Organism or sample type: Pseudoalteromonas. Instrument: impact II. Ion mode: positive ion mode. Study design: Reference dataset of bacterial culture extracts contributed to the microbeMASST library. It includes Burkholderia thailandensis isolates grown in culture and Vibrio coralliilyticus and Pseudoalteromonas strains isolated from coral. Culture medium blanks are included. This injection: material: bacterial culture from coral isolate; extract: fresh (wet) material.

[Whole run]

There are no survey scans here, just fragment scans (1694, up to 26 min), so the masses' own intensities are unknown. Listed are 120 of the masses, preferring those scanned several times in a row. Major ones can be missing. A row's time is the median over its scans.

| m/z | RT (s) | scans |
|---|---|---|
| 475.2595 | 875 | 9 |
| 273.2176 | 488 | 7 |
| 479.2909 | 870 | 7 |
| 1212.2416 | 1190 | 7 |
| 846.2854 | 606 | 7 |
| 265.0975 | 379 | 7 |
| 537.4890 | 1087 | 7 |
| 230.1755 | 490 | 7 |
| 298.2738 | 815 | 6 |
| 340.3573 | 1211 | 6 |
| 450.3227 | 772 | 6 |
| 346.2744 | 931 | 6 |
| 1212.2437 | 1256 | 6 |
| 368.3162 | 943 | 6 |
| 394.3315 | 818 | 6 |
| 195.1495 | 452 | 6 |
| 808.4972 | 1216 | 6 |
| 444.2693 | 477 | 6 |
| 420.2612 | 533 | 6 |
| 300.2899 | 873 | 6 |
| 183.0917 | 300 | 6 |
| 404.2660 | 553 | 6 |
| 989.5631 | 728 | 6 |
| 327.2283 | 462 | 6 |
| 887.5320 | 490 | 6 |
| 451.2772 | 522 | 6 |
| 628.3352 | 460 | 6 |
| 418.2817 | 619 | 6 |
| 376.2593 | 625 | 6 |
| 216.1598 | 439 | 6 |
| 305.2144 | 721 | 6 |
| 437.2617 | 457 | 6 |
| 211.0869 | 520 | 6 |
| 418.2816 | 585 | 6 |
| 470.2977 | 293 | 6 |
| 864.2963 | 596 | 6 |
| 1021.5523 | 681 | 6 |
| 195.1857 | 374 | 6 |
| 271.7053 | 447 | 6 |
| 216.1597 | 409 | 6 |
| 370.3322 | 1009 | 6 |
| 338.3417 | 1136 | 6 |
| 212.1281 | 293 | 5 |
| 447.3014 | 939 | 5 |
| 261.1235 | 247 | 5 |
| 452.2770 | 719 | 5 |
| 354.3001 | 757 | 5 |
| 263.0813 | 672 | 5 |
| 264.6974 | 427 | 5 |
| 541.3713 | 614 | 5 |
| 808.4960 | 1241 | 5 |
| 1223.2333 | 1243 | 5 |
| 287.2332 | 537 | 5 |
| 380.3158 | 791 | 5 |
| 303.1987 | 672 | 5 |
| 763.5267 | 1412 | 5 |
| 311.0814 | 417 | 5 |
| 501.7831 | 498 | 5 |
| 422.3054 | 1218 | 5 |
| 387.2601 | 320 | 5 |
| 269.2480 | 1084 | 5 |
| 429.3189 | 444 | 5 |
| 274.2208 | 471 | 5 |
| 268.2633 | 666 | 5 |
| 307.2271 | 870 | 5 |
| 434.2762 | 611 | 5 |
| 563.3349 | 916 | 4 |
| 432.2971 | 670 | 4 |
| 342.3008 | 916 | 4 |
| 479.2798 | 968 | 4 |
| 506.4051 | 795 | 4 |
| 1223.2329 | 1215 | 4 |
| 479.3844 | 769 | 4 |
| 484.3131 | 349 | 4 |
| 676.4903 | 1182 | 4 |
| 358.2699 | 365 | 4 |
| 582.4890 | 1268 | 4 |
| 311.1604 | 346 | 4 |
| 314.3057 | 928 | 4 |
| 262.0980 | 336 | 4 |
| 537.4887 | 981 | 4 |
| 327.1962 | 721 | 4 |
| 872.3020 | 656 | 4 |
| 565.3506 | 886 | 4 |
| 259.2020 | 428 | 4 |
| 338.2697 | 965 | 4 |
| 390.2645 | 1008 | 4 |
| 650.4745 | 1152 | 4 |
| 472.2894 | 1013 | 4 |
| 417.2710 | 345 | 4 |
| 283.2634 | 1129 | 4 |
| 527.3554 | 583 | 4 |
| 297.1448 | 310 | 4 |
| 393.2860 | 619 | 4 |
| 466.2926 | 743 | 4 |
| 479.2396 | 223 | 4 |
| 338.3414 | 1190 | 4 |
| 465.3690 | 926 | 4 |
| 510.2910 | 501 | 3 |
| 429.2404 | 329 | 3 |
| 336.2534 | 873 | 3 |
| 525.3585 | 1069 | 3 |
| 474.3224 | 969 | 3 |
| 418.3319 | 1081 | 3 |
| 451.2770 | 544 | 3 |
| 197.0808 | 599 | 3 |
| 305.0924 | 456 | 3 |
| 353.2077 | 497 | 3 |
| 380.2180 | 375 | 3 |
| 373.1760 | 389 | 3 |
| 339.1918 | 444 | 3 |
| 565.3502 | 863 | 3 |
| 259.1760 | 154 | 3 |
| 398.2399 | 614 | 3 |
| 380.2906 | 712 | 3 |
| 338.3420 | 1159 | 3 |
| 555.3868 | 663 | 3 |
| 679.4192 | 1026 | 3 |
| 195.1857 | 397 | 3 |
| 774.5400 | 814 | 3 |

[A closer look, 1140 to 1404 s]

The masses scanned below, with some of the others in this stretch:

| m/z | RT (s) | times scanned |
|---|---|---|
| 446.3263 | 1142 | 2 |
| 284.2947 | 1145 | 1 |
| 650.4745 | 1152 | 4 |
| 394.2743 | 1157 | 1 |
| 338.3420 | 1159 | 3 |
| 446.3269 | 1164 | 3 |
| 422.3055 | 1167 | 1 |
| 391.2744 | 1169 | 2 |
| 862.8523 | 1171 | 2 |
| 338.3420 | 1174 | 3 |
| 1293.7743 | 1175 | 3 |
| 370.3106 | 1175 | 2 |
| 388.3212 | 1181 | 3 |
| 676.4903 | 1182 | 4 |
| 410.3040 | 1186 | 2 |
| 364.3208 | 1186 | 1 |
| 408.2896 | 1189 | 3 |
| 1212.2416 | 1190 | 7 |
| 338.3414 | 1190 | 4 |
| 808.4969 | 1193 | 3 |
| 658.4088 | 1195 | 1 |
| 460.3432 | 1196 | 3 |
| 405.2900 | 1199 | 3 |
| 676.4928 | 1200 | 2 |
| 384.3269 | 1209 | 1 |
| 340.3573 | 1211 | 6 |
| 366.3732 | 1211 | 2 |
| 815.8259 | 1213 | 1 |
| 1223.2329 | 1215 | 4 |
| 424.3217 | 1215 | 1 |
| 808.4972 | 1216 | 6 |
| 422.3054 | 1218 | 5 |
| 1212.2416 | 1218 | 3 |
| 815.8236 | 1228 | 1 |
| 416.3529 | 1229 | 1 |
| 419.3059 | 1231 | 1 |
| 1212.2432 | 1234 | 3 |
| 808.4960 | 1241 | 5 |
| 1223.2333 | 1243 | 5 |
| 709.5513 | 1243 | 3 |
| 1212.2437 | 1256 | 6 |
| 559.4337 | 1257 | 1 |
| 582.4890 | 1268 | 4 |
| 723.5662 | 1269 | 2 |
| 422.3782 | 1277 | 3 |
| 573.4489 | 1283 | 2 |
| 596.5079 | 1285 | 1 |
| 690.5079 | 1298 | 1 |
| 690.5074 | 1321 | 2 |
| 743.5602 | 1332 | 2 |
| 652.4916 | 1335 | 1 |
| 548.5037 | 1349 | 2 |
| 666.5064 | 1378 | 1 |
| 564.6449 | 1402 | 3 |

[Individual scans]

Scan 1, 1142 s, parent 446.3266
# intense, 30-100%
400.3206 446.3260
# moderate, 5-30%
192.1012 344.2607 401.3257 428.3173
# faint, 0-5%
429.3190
Composition C27H44NO4+; not identified further.
Fragment ions:
- 192.1012 C11H14NO2+
- 400.3206 C26H42NO2+
- 428.3173 C27H42NO3+
- 446.3260 C27H44NO4+ (precursor)

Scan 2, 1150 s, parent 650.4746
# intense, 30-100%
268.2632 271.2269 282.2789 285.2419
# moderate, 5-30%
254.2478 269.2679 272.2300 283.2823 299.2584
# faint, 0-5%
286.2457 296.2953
Composition C34H69NO8P+; not identified further.
Fragment ions:
- 254.2478 C16H32NO+
- 268.2632 C17H34NO+
- 271.2269 C16H31O3+
- 282.2789 C18H36NO+
- 285.2419 C17H33O3+
- 299.2584 C18H35O3+

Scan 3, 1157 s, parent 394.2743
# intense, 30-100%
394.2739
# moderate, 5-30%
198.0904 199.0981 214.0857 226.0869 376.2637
Composition C26H36NO2+; not identified further.
Fragment ions:
- 198.0904 C13H12NO+
- 199.0981 C13H13NO+•
- 214.0857 C13H12NO2+
- 226.0869 C14H12NO2+
- 376.2637 C26H34NO+
- 394.2739 C26H36NO2+ (precursor)
Possible structures for C26H36NO2 [M]+ (probability):
- CC12CCC(O)CC1=CCC1C2CCC2(C)C(C(=O)C[n+]3ccccc3)CCC12 26%
- not listed 74%

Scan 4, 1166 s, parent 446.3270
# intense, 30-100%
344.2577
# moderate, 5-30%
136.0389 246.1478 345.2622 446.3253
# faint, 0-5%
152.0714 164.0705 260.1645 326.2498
Composition C27H44NO4+; not identified further.
Fragment ions:
- 136.0389 C7H6NO2+
- 246.1478 C15H20NO2+
- 260.1645 C16H22NO2+
- 344.2577 C22H34NO2+
- 446.3253 C27H44NO4+ (precursor)

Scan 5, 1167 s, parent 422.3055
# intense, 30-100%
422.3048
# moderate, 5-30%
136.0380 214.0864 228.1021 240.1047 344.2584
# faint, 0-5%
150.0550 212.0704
Best ion formula, uncertain: C28H40NO2+.
Fragment ions:
- 150.0550 C8H8NO2+
- 212.0704 C13H10NO2+
- 214.0864 C13H12NO2+
- 228.1021 C14H14NO2+
- 344.2584 C22H34NO2+
- 422.3048 C28H40NO2+ (precursor)

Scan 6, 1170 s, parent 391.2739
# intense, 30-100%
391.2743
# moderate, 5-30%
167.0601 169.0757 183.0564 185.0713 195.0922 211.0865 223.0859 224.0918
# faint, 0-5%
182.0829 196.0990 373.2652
Best ion formula, uncertain: C26H35N2O+.
Fragment ions:
- 167.0601 C11H7N2+
- 169.0757 C11H9N2+
- 182.0829 C12H10N2+•
- 185.0713 C11H9N2O+
- 195.0922 C13H11N2+
- 196.0990 C13H12N2+•
- 211.0865 C13H11N2O+
- 223.0859 C14H11N2O+
- 373.2652 C26H33N2+
- 391.2743 C26H35N2O+ (precursor)

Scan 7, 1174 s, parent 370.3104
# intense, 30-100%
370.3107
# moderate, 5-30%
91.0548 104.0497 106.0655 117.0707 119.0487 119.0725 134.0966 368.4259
Composition C25H40NO+; not identified further.
Fragment ions:
- 91.0548 C7H7+
- 104.0497 C7H6N+
- 106.0655 C7H8N+
- 117.0707 C9H9+
- 119.0487 C8H7O+
- 119.0725 C8H9N+•
- 134.0966 C9H12N+
- 370.3107 C25H40NO+ (precursor)

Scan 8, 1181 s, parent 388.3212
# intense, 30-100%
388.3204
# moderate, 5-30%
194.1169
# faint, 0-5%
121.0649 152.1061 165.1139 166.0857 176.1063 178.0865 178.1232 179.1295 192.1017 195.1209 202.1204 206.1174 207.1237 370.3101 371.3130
Composition C25H42NO2+; not identified further.
Fragment ions:
- 121.0649 C8H9O+
- 152.1061 C9H14NO+
- 165.1139 C10H15NO+•
- 166.0857 C9H12NO2+
- 176.1063 C11H14NO+
- 178.0865 C10H12NO2+
- 178.1232 C11H16NO+
- 179.1295 C11H17NO+•
- 192.1017 C11H14NO2+
- 194.1169 C11H16NO2+
- 206.1174 C12H16NO2+
- 370.3101 C25H40NO+
- 388.3204 C25H42NO2+ (precursor)

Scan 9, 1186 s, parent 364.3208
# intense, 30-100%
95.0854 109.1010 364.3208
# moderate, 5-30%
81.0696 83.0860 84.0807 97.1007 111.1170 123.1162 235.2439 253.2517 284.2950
Composition C23H42NO2+; not identified further.
Fragment ions:
- 81.0696 C6H9+
- 83.0860 C6H11+
- 84.0807 C5H10N+
- 95.0854 C7H11+
- 97.1007 C7H13+
- 109.1010 C8H13+
- 111.1170 C8H15+
- 123.1162 C9H15+
- 253.2517 C17H33O+
- 284.2950 C18H38NO+
- 364.3208 C23H42NO2+ (precursor)

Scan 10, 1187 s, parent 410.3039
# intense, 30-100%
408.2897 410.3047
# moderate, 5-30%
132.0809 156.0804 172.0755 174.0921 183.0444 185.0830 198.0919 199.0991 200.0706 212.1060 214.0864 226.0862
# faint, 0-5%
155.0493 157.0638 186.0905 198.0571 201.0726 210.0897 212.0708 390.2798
Composition C25H41NNaO2+; not identified further. This ion alone may not settle the call.

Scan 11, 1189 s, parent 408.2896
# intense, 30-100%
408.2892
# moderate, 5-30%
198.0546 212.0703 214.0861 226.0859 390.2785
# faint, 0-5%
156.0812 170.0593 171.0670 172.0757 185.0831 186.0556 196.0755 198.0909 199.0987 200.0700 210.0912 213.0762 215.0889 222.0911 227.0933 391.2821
Best ion formula, uncertain: C27H38NO2+.
Fragment ions:
- 156.0812 C11H10N+
- 170.0593 C11H8NO+
- 172.0757 C11H10NO+
- 185.0831 C12H11NO+•
- 186.0556 C11H8NO2+
- 196.0755 C13H10NO+
- 198.0546 C12H8NO2+
- 198.0909 C13H12NO+
- 199.0987 C13H13NO+•
- 200.0700 C12H10NO2+
- 210.0912 C14H12NO+
- 212.0703 C13H10NO2+
- 214.0861 C13H12NO2+
- 222.0911 C15H12NO+
- 226.0859 C14H12NO2+
- 227.0933 C14H13NO2+•
- 390.2785 C27H36NO+
- 408.2892 C27H38NO2+ (precursor)

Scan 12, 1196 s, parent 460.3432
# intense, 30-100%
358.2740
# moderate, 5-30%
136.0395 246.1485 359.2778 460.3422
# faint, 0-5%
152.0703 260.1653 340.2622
Candidate ion formulas, none certain: C28H46NO4+ 0.82. Top candidate: [M+H]+ of C28H45NO4. Under C28H46NO4+: assigned ions: 358.2740 C23H36NO2+, 260.1653 C16H22NO2+, 246.1485 C15H20NO2+, 152.0703 C8H10NO2+, 136.0395 C7H6NO2+. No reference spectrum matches.

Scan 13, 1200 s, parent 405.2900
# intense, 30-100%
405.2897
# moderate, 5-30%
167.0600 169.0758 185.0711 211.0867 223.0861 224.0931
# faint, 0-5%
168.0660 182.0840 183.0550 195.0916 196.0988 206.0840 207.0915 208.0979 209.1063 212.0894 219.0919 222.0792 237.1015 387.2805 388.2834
Ion C27H37N2O+, likely [M+H]+ of C27H36N2O; structure open. Class: Harmala alkaloids.
Fragment ions:
- 167.0600 C11H7N2+
- 169.0758 C11H9N2+
- 182.0840 C12H10N2+•
- 183.0550 C11H7N2O+
- 185.0711 C11H9N2O+
- 195.0916 C13H11N2+
- 196.0988 C13H12N2+•
- 206.0840 C14H10N2+•
- 207.0915 C14H11N2+
- 209.1063 C14H13N2+
- 211.0867 C13H11N2O+
- 219.0919 C15H11N2+
- 222.0792 C14H10N2O+•
- 223.0861 C14H11N2O+
- 237.1015 C15H13N2O+
- 387.2805 C27H35N2+
- 405.2897 C27H37N2O+ (precursor)

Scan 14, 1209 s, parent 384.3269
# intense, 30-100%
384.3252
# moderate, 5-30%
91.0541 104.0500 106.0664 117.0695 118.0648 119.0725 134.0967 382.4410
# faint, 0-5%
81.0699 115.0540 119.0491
Best ion formula, uncertain: C26H42NO+.
Fragment ions:
- 81.0699 C6H9+
- 91.0541 C7H7+
- 104.0500 C7H6N+
- 115.0540 C9H7+
- 117.0695 C9H9+
- 118.0648 C8H8N+
- 119.0491 C8H7O+
- 119.0725 C8H9N+•
- 134.0967 C9H12N+
- 384.3252 C26H42NO+ (precursor)

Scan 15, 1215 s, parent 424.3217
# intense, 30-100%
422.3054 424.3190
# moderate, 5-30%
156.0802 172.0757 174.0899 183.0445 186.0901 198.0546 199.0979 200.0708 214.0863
Level 4: C28H42NO2+.
Fragment ions:
- 156.0802 C11H10N+
- 172.0757 C11H10NO+
- 183.0445 C12H7O2+
- 198.0546 C12H8NO2+
- 200.0708 C12H10NO2+
- 214.0863 C13H12NO2+
- 424.3190 C28H42NO2+ (precursor)

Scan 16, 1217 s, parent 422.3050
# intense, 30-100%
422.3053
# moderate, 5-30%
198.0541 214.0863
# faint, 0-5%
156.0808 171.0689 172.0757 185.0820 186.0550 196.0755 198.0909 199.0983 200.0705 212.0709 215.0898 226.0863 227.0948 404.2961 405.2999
Ion C28H40NO2+, likely [M+H]+ of C28H39NO2; structure open.
Fragment ions:
- 156.0808 C11H10N+
- 172.0757 C11H10NO+
- 186.0550 C11H8NO2+
- 196.0755 C13H10NO+
- 198.0541 C12H8NO2+
- 198.0909 C13H12NO+
- 199.0983 C13H13NO+•
- 200.0705 C12H10NO2+
- 212.0709 C13H10NO2+
- 214.0863 C13H12NO2+
- 226.0863 C14H12NO2+
- 227.0948 C14H13NO2+•
- 404.2961 C28H38NO+
- 422.3053 C28H40NO2+ (precursor)

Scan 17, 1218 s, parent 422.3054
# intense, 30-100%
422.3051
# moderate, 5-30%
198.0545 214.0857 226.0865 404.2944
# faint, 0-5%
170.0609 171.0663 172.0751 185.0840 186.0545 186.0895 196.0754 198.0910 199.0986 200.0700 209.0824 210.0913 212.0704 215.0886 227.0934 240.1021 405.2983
Ion C28H40NO2+, likely [M+H]+ of C28H39NO2; structure open.
Fragment ions:
- 170.0609 C11H8NO+
- 172.0751 C11H10NO+
- 185.0840 C12H11NO+•
- 186.0545 C11H8NO2+
- 196.0754 C13H10NO+
- 198.0545 C12H8NO2+
- 198.0910 C13H12NO+
- 199.0986 C13H13NO+•
- 200.0700 C12H10NO2+
- 210.0913 C14H12NO+
- 212.0704 C13H10NO2+
- 214.0857 C13H12NO2+
- 226.0865 C14H12NO2+
- 227.0934 C14H13NO2+•
- 240.1021 C15H14NO2+
- 404.2944 C28H38NO+
- 422.3051 C28H40NO2+ (precursor)

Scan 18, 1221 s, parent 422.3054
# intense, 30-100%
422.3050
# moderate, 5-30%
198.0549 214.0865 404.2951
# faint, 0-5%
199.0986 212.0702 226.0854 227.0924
Ion C28H40NO2+, likely [M+H]+ of C28H39NO2; structure open.
Fragment ions:
- 198.0549 C12H8NO2+
- 199.0986 C13H13NO+•
- 212.0702 C13H10NO2+
- 214.0865 C13H12NO2+
- 226.0854 C14H12NO2+
- 404.2951 C28H38NO+
- 422.3050 C28H40NO2+ (precursor)

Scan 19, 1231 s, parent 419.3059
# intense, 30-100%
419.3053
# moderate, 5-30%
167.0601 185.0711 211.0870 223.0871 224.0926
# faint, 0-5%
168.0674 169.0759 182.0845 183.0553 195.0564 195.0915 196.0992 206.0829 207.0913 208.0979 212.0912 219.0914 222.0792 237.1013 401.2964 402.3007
Best ion formula, uncertain: C28H39N2O+.
Fragment ions:
- 167.0601 C11H7N2+
- 168.0674 C11H8N2+•
- 169.0759 C11H9N2+
- 182.0845 C12H10N2+•
- 183.0553 C11H7N2O+
- 185.0711 C11H9N2O+
- 195.0915 C13H11N2+
- 196.0992 C13H12N2+•
- 206.0829 C14H10N2+•
- 207.0913 C14H11N2+
- 211.0870 C13H11N2O+
- 219.0914 C15H11N2+
- 222.0792 C14H10N2O+•
- 223.0871 C14H11N2O+
- 237.1013 C15H13N2O+
- 401.2964 C28H37N2+
- 419.3053 C28H39N2O+ (precursor)

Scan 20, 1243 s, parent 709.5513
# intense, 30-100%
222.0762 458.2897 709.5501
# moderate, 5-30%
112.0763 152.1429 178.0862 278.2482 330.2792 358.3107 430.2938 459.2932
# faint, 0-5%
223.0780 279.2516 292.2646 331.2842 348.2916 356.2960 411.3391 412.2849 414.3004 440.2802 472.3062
By mass alone: 152.1429 C10H18N+, 112.0763 C6H10NO+. No confident formula. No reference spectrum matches.

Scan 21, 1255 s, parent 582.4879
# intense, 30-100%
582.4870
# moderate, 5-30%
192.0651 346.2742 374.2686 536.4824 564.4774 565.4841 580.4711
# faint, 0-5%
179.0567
Best ion formula, uncertain: C38H64NO3+.
Fragment ions:
- 179.0567 C9H9NO3+•
- 192.0651 C10H10NO3+
- 346.2742 C22H36NO2+
- 374.2686 C23H36NO3+
- 536.4824 C37H62NO+
- 564.4774 C38H62NO2+
- 565.4841 C38H63NO2+•
- 582.4870 C38H64NO3+ (precursor)

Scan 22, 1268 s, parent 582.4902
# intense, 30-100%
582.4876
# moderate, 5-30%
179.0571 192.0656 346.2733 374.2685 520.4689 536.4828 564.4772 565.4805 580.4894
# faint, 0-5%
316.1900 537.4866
Best ion formula, uncertain: C38H64NO3+.
Fragment ions:
- 179.0571 C9H9NO3+•
- 192.0656 C10H10NO3+
- 316.1900 C19H26NO3+
- 346.2733 C22H36NO2+
- 374.2685 C23H36NO3+
- 536.4828 C37H62NO+
- 564.4772 C38H62NO2+
- 582.4876 C38H64NO3+ (precursor)

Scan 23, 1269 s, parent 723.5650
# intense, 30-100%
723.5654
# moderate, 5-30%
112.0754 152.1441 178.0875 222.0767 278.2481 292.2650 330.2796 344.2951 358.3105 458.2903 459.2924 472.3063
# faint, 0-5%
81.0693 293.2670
By mass alone: 152.1441 C10H18N+, 81.0693 C6H9+. No confident formula. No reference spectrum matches.

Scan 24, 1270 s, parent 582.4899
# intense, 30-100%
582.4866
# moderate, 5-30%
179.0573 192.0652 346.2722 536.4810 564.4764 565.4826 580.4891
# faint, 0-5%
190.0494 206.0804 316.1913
Best ion formula, uncertain: C38H64NO3+.
Fragment ions:
- 179.0573 C9H9NO3+•
- 190.0494 C10H8NO3+
- 192.0652 C10H10NO3+
- 206.0804 C11H12NO3+
- 316.1913 C19H26NO3+
- 536.4810 C37H62NO+
- 564.4764 C38H62NO2+
- 582.4866 C38H64NO3+ (precursor)

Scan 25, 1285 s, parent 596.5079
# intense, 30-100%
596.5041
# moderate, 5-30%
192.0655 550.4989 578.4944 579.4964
Best ion formula, uncertain: C35H67N2O5+. What was isolated is the M+1 isotope of that ion.

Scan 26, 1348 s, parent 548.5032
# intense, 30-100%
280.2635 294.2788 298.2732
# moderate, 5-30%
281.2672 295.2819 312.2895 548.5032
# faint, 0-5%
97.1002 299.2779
Composition C35H66NO3+; not identified further.
Fragment ions:
- 280.2635 C18H34NO+
- 294.2788 C19H36NO+
- 298.2732 C18H36NO2+
- 312.2895 C19H38NO2+
- 548.5032 C35H66NO3+ (precursor)

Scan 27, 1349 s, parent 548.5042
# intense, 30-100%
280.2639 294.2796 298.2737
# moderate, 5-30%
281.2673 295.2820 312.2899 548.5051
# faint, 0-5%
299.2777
Composition C35H66NO3+; not identified further.
Fragment ions:
- 280.2639 C18H34NO+
- 294.2796 C19H36NO+
- 298.2737 C18H36NO2+
- 312.2899 C19H38NO2+
- 548.5051 C35H66NO3+ (precursor)

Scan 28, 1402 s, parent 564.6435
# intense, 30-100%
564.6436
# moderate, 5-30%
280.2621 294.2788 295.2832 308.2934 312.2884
Best ion formula, uncertain: C39H82N+. A better scan would help confirm this.

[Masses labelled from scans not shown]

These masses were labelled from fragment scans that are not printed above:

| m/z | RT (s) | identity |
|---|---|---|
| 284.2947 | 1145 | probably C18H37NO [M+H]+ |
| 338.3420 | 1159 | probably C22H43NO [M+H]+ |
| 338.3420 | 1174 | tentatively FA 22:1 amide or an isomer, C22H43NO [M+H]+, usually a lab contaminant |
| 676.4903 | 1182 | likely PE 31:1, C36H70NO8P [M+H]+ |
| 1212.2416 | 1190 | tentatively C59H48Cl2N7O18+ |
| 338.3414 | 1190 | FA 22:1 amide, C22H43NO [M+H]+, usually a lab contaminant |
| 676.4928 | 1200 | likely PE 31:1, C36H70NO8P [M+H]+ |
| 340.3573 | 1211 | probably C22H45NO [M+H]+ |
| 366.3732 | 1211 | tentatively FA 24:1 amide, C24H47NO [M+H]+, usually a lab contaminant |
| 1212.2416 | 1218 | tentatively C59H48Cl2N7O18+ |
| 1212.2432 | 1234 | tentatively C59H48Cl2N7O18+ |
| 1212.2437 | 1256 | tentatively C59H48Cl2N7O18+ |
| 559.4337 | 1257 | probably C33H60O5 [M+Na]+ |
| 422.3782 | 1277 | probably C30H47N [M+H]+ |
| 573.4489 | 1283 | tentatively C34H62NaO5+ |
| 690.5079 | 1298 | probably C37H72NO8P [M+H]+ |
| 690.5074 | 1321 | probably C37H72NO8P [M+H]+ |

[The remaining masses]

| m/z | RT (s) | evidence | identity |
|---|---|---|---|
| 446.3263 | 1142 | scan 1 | C27H44NO4+ |
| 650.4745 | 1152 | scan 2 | C34H69NO8P+ |
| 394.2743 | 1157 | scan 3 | C26H36NO2+ |
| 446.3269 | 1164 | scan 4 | C27H44NO4+ |
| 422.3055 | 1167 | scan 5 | tentatively C28H40NO2+ |
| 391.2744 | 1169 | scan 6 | tentatively C26H35N2O+ |
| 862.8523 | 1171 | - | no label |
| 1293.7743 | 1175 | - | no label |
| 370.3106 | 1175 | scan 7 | C25H40NO+ |
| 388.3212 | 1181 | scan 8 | C25H42NO2+ |
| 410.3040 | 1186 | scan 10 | probably C25H41NNaO2+ |
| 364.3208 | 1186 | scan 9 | C23H42NO2+ |
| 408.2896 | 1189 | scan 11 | tentatively C27H38NO2+ |
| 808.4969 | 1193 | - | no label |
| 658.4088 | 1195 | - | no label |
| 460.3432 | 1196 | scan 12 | no label |
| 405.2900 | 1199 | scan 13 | probably C27H36N2O [M+H]+ |
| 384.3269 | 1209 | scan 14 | tentatively C26H42NO+ |
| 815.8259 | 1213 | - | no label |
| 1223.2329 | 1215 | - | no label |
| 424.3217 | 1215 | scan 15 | C28H42NO2+ |
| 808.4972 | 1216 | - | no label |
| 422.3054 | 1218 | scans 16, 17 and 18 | probably C28H39NO2 [M+H]+ |
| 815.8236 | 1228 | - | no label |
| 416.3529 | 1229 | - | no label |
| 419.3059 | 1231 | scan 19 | tentatively C28H39N2O+ |
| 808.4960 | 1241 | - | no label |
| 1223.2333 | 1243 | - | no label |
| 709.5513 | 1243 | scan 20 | no label |
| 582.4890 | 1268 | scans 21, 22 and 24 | tentatively C38H64NO3+ |
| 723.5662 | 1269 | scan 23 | no label |
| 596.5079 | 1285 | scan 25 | perhaps an isotope peak of C35H67N2O5+ |
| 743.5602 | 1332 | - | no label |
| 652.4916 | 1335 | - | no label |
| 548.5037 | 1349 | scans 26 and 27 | C35H66NO3+ |
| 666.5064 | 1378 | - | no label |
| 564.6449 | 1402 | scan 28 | tentatively C39H82N+ |